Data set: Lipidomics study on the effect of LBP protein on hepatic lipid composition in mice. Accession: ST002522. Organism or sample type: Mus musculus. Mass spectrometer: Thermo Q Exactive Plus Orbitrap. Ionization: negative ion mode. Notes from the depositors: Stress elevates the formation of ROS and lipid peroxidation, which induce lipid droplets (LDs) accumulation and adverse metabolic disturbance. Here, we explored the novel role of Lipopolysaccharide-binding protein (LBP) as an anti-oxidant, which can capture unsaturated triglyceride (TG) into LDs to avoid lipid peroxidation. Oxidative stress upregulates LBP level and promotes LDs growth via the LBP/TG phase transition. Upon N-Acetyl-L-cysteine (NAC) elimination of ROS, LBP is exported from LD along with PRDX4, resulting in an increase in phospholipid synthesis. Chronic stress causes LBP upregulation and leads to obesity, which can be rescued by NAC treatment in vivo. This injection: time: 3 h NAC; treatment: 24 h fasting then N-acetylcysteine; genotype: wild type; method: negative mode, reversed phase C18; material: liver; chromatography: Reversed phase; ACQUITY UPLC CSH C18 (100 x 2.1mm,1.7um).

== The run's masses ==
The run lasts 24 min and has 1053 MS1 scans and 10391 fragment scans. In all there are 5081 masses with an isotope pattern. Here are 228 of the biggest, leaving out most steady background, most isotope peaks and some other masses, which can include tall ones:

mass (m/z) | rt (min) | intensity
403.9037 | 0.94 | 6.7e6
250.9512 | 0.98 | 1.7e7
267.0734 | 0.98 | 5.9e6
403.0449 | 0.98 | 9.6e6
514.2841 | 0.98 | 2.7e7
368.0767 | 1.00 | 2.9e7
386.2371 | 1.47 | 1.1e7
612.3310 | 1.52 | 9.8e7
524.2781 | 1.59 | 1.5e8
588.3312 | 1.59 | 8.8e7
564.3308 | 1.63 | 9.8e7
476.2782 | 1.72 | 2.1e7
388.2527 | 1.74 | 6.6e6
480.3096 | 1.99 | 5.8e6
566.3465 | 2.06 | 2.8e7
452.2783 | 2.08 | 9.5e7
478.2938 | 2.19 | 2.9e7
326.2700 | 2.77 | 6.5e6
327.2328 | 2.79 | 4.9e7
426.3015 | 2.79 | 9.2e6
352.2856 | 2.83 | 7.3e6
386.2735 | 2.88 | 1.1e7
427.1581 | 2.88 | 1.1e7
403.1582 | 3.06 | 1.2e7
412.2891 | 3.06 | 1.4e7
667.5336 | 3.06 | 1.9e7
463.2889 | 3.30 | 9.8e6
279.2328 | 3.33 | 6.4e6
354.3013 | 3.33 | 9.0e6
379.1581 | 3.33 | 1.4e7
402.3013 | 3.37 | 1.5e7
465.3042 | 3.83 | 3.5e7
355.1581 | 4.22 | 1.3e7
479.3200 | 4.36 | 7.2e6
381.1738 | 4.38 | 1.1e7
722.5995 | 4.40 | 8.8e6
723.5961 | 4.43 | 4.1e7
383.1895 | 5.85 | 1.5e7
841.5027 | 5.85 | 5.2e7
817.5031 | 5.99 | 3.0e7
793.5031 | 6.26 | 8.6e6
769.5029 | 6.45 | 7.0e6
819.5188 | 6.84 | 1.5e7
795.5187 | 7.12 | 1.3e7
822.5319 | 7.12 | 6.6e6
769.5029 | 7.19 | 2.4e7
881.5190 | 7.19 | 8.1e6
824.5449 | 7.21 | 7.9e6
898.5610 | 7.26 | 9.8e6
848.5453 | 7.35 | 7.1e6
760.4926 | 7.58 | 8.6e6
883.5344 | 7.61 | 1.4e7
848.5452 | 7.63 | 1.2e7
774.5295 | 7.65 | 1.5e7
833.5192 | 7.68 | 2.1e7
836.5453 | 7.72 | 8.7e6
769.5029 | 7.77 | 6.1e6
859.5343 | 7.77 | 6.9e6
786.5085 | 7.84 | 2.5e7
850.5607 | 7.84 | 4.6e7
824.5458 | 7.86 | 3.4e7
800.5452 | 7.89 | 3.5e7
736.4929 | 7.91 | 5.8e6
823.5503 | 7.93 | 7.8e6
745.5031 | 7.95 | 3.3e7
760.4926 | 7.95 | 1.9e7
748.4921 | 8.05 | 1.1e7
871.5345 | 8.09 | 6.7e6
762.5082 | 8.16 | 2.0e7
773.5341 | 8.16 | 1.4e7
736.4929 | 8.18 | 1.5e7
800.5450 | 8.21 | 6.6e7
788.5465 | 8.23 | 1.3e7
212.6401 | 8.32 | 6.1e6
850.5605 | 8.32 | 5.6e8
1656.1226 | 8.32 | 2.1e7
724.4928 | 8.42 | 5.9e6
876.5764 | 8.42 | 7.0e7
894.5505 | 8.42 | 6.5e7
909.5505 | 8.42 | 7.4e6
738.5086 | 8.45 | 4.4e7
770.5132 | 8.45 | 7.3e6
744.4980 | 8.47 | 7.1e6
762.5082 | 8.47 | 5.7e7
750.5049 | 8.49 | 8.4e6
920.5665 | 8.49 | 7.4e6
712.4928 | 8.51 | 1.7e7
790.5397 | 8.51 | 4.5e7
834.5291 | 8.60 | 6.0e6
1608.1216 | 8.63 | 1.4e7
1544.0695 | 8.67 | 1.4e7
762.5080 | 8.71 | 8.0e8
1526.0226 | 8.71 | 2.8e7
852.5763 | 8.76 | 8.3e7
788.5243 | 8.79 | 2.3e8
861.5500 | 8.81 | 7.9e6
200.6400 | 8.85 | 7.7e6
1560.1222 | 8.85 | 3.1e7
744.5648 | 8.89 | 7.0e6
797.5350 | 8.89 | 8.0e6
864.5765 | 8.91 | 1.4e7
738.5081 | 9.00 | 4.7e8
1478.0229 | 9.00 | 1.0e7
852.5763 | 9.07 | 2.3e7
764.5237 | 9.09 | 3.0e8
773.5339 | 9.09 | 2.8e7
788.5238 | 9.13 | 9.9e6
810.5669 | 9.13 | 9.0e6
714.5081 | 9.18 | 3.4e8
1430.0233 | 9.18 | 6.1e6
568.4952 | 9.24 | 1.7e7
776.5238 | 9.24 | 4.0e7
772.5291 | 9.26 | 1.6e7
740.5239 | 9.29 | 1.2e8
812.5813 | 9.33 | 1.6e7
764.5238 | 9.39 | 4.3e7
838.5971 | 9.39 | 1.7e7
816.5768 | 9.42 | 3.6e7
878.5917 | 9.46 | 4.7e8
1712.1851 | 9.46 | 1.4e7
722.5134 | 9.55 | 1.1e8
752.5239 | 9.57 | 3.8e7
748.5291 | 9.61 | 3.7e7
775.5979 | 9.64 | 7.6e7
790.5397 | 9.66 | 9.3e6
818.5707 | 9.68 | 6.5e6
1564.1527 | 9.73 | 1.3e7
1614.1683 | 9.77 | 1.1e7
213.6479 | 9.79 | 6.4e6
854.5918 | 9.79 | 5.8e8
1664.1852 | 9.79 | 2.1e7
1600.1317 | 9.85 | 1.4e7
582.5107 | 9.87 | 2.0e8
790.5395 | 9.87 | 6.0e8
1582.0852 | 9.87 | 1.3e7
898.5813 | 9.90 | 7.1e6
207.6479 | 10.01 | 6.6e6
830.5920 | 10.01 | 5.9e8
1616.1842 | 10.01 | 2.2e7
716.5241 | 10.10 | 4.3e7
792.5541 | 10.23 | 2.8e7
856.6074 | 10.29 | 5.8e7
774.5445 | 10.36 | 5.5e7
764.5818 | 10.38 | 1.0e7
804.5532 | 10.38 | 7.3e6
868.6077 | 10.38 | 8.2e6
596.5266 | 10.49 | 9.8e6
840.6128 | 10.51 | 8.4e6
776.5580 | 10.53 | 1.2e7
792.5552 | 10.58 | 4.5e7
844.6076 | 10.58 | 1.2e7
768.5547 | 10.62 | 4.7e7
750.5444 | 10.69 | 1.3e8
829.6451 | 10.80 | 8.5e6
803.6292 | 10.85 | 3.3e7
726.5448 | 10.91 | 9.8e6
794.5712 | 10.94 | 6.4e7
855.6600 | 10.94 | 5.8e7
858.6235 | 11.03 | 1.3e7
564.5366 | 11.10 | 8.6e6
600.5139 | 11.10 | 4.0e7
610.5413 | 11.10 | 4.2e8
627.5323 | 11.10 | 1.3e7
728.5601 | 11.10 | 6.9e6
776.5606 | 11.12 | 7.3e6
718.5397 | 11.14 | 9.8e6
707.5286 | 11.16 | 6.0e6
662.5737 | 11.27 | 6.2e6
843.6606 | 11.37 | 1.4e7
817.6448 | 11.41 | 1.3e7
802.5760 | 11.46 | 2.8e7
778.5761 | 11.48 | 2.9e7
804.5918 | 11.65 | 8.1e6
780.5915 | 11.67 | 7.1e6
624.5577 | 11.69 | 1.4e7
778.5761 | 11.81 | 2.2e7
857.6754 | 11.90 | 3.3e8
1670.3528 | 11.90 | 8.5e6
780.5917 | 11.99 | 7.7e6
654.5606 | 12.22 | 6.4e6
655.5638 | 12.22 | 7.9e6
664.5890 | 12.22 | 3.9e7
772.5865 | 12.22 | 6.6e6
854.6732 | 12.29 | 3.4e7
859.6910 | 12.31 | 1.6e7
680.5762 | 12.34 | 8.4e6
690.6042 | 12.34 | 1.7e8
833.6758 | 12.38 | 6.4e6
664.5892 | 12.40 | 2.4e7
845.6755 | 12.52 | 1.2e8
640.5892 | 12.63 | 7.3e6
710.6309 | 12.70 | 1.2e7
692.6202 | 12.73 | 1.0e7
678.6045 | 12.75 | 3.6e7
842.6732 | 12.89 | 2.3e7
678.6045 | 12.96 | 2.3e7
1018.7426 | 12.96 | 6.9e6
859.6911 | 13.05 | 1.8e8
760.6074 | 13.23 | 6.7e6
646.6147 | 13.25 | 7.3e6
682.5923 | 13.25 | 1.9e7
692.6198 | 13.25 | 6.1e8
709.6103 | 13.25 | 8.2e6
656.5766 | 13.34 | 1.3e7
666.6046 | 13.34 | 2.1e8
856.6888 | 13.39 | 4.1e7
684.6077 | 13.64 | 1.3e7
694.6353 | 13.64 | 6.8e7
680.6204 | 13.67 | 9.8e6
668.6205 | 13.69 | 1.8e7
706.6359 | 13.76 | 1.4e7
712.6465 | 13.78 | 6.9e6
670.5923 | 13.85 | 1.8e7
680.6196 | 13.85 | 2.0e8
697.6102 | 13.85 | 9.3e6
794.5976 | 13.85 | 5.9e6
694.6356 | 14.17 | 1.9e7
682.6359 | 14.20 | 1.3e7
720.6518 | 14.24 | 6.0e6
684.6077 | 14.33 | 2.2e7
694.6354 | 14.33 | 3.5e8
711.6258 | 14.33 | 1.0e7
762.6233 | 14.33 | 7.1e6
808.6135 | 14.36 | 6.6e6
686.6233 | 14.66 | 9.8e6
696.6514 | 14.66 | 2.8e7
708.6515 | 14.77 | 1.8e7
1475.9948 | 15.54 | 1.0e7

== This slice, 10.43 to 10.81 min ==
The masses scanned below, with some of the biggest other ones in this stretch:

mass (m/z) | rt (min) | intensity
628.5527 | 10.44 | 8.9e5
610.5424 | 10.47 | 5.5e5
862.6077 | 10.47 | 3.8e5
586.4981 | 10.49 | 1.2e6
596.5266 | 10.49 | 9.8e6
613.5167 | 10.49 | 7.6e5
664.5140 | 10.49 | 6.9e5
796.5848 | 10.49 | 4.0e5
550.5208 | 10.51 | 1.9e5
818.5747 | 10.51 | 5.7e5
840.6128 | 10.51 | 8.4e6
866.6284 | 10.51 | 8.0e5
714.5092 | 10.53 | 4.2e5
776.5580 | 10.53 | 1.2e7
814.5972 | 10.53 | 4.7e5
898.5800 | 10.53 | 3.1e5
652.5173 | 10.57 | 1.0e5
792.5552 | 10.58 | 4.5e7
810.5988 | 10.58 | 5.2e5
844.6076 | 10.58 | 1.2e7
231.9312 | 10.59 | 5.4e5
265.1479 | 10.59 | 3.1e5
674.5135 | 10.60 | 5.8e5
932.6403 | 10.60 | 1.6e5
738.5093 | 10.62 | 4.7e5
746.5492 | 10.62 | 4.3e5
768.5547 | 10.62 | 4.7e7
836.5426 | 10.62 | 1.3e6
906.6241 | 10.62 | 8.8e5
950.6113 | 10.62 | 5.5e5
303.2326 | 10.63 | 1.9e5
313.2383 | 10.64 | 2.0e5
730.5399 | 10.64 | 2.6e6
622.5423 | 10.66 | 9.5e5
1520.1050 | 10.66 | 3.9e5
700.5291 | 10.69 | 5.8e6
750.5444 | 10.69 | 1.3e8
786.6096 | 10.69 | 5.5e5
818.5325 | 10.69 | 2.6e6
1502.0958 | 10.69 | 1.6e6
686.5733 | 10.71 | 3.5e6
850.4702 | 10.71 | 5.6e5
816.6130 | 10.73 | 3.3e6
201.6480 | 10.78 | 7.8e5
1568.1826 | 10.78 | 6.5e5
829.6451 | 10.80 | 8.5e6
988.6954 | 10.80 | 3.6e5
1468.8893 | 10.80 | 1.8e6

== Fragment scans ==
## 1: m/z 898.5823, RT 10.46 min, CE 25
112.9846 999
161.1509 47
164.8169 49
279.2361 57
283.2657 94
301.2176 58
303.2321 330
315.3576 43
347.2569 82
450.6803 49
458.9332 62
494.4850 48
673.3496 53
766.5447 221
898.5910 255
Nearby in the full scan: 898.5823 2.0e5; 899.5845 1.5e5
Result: The ion is C48H85NO12P-. This scan alone may not settle the call. Some main peaks are unassigned, so the spectrum may be mixed.

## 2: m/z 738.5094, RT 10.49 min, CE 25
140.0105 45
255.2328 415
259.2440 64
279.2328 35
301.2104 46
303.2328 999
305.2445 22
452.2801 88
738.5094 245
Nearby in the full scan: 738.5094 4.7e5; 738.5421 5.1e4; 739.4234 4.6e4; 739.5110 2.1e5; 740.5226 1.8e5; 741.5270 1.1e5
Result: Fragments are those of a phosphatidylethanolamine. Mass fits PE 16:0_20:4, C41H74NO8P, as [M-H]-.
Annotated peaks:
- 255.2328 = C16H31O2-
- 303.2328 = C20H31O2-
- 738.5094 = precursor

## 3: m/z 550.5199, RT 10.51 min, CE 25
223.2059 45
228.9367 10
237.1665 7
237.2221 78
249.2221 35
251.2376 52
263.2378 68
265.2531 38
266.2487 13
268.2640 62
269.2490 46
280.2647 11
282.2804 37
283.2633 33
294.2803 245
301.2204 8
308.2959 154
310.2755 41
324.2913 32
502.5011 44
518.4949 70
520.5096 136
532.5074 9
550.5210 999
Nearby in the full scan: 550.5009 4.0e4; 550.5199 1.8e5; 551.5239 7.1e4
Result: The ion is C35H68NO3-. (p = 0.99).
Annotated peaks:
- 223.2059 = C15H27O-
- 237.2221 = C16H29O-
- 249.2221 = C17H29O-
- 251.2376 = C17H31O-
- 263.2378 = C18H31O-
- 265.2531 = C18H33O-
- 266.2487 = C17H32NO-
- 268.2640 = C17H34NO-
- 269.2490 = C17H33O2-
- 280.2647 = C18H34NO-
- 282.2804 = C18H36NO-
- 283.2633 = C18H35O2-
- 294.2803 = C19H36NO-
- 308.2959 = C20H38NO-
- 310.2755 = C19H36NO2-
- 324.2913 = C20H38NO2-
- 518.4949 = C34H64NO2- (CH4O lost)
- 520.5096 = C34H66NO2- (CH2O lost)
- 550.5210 = precursor

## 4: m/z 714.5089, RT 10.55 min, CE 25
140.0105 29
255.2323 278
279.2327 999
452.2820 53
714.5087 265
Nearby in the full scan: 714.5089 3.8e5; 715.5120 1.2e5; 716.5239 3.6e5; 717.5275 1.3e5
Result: phosphatidylethanolamine; PE 16:0_18:2; C39H74NO8P; [M-H]-.
Annotated peaks:
- 255.2323 = C16H31O2-
- 279.2327 = C18H31O2-
- 714.5087 = precursor

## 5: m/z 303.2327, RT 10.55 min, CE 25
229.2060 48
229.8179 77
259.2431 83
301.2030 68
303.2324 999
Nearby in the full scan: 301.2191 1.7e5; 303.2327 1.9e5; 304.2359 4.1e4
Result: Best ion formula, uncertain: C20H31O2-. May be an in-source fragment.

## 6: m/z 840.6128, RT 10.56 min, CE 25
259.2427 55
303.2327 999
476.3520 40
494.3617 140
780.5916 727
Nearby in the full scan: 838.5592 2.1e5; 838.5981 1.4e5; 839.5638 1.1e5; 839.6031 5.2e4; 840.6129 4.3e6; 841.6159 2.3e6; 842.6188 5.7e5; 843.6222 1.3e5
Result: Ion C47H87NO9P-, likely [M+HCOO]- of C46H86NO7P; structure open. (p = 0.99). Likely class: Glycerophospholipids.
Annotated peaks:
- 259.2427 = C19H31-
- 303.2327 = C20H31O2-
- 476.3520 = C25H51NO5P-
- 494.3617 = C25H53NO6P-
- 780.5916 = C45H83NO7P- (C2H4O2 lost)

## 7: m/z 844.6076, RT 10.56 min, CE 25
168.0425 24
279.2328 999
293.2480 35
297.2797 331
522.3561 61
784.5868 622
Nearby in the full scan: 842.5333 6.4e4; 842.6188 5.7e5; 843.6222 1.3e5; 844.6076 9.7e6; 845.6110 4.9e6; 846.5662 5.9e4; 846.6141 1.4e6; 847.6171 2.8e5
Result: Level 3: PC 18:2_19:0 | C45H86NO8P | [M+HCOO]-. Double-bond positions are not determined.
Annotated peaks:
- 279.2328 = C18H31O2-
- 297.2797 = C19H37O2-
- 522.3561 = C26H53NO7P-
- 784.5868 = C44H83NO8P- (C2H4O2 lost)

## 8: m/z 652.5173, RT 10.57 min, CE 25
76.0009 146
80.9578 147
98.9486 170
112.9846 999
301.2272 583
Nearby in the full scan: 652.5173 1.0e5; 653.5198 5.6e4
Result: Likely inorganic or metal-containing ion. (p = 0.65)

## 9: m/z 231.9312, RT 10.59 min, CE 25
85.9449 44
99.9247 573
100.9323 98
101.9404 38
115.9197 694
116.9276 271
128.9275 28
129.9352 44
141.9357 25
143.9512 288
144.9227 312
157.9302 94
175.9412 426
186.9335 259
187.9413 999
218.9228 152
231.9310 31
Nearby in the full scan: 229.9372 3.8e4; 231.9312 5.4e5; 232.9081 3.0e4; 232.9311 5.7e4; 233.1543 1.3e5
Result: Likely inorganic or metal-containing ion. (p = 0.80)

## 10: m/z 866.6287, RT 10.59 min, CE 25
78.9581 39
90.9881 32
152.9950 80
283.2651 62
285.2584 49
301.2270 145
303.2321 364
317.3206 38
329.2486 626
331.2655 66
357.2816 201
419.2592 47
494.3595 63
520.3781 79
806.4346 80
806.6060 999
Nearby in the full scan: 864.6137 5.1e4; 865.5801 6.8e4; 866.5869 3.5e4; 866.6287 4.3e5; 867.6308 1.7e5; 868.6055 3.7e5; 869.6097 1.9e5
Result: Tentatively the lipid PC O-40:5 (C48H88NO7P, [M+HCOO]-). (p = 0.62).
Annotated peaks:
- 152.9950 = C3H6O5P-
- 285.2584 = C21H33-
- 303.2321 = C20H31O2-
- 329.2486 = C22H33O2-
- 419.2592 = C28H35O3-
- 520.3781 = C27H55NO6P-
- 806.6060 = C47H85NO7P- (C2H4O2 lost)

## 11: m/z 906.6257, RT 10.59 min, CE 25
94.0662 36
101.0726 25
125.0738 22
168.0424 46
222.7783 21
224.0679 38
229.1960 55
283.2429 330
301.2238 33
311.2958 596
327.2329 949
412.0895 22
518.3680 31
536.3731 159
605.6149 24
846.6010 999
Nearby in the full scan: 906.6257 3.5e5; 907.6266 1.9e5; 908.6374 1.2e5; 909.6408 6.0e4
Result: Fragments are those of a phosphatidylcholine. Mass fits PC 20:0_22:6, C50H88NO8P, as [M+HCOO]-. Chain lengths come from the fragments; sn-positions and double-bond positions are open.
Annotated peaks:
- 168.0424 = C4H11NO4P-
- 229.1960 = C17H25-
- 283.2429 = C21H31-
- 311.2958 = C20H39O2-
- 327.2329 = C22H31O2-
- 846.6010 = C49H85NO8P- (C2H4O2 lost)

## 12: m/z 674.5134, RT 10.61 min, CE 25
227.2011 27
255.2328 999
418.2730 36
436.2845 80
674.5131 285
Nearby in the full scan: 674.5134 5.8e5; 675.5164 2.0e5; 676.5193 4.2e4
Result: Ion C37H73NO7P-, likely [M-H]- of C37H74NO7P; structure open. (p = 0.95). Likely class: Glycerophospholipids.
Annotated peaks:
- 255.2328 = C16H31O2-
- 674.5131 = precursor

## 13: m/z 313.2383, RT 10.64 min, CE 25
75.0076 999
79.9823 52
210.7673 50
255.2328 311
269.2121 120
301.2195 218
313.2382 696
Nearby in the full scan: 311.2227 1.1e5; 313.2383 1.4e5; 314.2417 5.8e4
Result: Ion C18H33O4-, likely [M-H]- of C18H34O4; structure open.

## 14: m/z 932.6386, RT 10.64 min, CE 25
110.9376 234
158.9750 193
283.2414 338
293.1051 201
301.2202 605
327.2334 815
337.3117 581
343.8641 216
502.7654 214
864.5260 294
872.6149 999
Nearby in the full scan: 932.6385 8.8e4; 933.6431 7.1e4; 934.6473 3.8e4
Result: The fragments point to phosphatidylcholine: PC 22:1_22:6, C52H90NO8P, [M+HCOO]-. Double-bond positions are not determined.
Annotated peaks:
- 293.1051 = C18H15NO3-•
- 327.2334 = C22H31O2-
- 337.3117 = C22H41O2-
- 872.6149 = C51H87NO8P- (C2H4O2 lost)

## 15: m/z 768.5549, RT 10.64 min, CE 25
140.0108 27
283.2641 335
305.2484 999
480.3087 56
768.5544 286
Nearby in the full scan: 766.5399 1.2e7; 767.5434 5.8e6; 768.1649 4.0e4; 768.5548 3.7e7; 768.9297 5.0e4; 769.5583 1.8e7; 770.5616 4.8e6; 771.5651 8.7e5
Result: [M-H]- of PE 18:0_20:3, C43H80NO8P (rule-based lipid annotation). Chain lengths come from the fragments; sn-positions and double-bond positions are open.
Annotated peaks:
- 283.2641 = C18H35O2-
- 305.2484 = C20H33O2-
- 480.3087 = C23H47NO7P-
- 768.5544 = precursor

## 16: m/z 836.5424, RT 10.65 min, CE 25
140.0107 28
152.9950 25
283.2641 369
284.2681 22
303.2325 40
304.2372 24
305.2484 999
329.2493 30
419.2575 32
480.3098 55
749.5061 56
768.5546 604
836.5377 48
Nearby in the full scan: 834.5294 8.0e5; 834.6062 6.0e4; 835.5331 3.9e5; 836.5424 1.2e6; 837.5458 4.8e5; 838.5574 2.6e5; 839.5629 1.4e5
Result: Comes out with scan 15, and together they fit one molecule, C43H80NO8P, as [M-H]- there and [M-H+HCOONa]- here. That would make the ion C44H80NNaO10P-.
Annotated peaks:
- 283.2641 = C18H35O2-
- 303.2325 = C20H31O2-
- 305.2484 = C20H33O2-
- 768.5546 = C43H79NO8P- (CHNaO2 lost)
- 836.5377 = precursor

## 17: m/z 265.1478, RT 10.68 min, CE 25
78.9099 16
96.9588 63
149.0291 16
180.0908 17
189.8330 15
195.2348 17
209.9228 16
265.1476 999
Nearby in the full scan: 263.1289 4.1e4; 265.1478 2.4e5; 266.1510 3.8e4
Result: Likely inorganic or metal-containing ion. This scan alone may not settle the call. (p = 0.78)

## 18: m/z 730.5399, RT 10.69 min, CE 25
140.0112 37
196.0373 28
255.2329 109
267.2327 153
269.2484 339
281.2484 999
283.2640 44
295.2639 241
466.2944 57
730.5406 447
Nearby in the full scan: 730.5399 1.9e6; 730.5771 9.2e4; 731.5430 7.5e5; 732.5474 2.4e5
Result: Level 3: PE 17:0_18:1 | C40H78NO8P | [M-H]-. Double-bond positions are not determined.
Annotated peaks:
- 255.2329 = C16H31O2-
- 267.2327 = C17H31O2-
- 269.2484 = C17H33O2-
- 281.2484 = C18H33O2-
- 283.2640 = C18H35O2-
- 295.2639 = C19H35O2-
- 466.2944 = C22H45NO7P-
- 730.5406 = precursor

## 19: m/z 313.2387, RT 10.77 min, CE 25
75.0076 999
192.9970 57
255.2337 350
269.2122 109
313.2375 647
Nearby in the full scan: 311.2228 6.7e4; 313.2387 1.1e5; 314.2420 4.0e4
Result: Ion C18H33O4-, likely [M-H]- of C18H34O4; structure open.

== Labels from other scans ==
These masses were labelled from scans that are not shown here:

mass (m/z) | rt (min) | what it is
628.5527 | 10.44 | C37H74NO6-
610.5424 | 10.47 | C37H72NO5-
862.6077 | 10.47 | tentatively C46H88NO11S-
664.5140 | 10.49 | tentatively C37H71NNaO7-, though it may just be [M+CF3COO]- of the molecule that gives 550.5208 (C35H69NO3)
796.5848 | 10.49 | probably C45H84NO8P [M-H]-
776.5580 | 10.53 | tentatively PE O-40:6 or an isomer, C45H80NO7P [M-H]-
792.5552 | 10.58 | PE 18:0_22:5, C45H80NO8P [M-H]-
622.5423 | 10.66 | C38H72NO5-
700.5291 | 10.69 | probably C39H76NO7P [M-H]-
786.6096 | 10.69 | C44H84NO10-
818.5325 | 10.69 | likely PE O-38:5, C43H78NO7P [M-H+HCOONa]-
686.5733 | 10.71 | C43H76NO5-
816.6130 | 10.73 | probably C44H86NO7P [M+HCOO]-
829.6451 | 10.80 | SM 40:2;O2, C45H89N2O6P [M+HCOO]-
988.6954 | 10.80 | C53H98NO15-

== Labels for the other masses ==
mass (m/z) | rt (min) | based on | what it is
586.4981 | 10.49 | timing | probably [M+Cl]- of the molecule that gives 550.5208 (C35H69NO3)
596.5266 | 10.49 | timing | probably [M+HCOO]- of the molecule that gives 550.5208 (C35H69NO3)
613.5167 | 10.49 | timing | probably [M+NO3]- of the molecule that gives 550.5208 (C35H69NO3)
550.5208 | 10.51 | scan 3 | C35H68NO3-, which with 596.5266, 586.4981 and 613.5167 fits [M-H]- of C35H69NO3
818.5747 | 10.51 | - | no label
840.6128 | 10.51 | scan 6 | probably C46H86NO7P [M+HCOO]-
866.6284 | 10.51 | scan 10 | tentatively PC O-40:5, C48H88NO7P [M+HCOO]-
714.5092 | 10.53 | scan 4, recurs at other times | PE 16:0_18:2, C39H74NO8P [M-H]- (perhaps background, or a peak's tail)
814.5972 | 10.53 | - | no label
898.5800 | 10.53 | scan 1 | probably C48H85NO12P- (the spectrum may be mixed)
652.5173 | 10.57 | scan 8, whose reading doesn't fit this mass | no label
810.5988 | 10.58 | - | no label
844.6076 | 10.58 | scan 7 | PC 18:2_19:0, C45H86NO8P [M+HCOO]-
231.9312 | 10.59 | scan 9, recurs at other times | probably an inorganic or metal-containing ion (perhaps background, or a peak's tail)
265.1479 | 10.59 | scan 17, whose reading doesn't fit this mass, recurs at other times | no label (perhaps background, or a peak's tail)
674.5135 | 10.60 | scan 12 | probably C37H74NO7P [M-H]-
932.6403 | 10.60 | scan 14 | PC 22:1_22:6, C52H90NO8P [M+HCOO]-
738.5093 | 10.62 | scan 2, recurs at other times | PE 16:0_20:4, C41H74NO8P [M-H]- (perhaps background, or a peak's tail)
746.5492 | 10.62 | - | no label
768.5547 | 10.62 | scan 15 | PE 18:0_20:3, C43H80NO8P [M-H]-
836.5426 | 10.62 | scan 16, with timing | probably [M-H+HCOONa]- of the molecule that gives 768.5547 (PE 18:0_20:3)
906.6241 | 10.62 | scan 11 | PC 20:0_22:6, C50H88NO8P [M+HCOO]-
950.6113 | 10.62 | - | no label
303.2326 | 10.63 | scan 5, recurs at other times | tentatively C20H31O2- (perhaps background, or a peak's tail)
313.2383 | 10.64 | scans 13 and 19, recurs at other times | probably C18H34O4 [M-H]- (perhaps background, or a peak's tail)
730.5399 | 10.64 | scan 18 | PE 17:0_18:1, C40H78NO8P [M-H]-
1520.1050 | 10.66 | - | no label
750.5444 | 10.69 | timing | probably [M-H]- of the molecule that gives 818.5325 (likely PE O-38:5)
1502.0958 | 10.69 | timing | probably [2M-H]- of the molecule that gives 818.5325 (likely PE O-38:5)
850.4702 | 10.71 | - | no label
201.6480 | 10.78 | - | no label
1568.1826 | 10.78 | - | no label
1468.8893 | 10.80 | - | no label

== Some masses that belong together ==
- At 10.51 min, 4 masses probably come from one molecule, C35H69NO3: 550.5208 [M-H]-, 596.5266 [M+HCOO]-, 586.4981 [M+Cl]- and 613.5167 [M+NO3]-.
- At 10.62 min, 2 masses probably come from one molecule, PE 18:0_20:3 (C43H80NO8P): 768.5547 [M-H]- and 836.5426 [M-H+HCOONa]-.
- At 10.69 min, 3 masses probably come from one molecule, likely PE O-38:5 (C43H78NO7P): 818.5325 [M-H+HCOONa]-, 750.5444 [M-H]- and 1502.0958 [2M-H]-.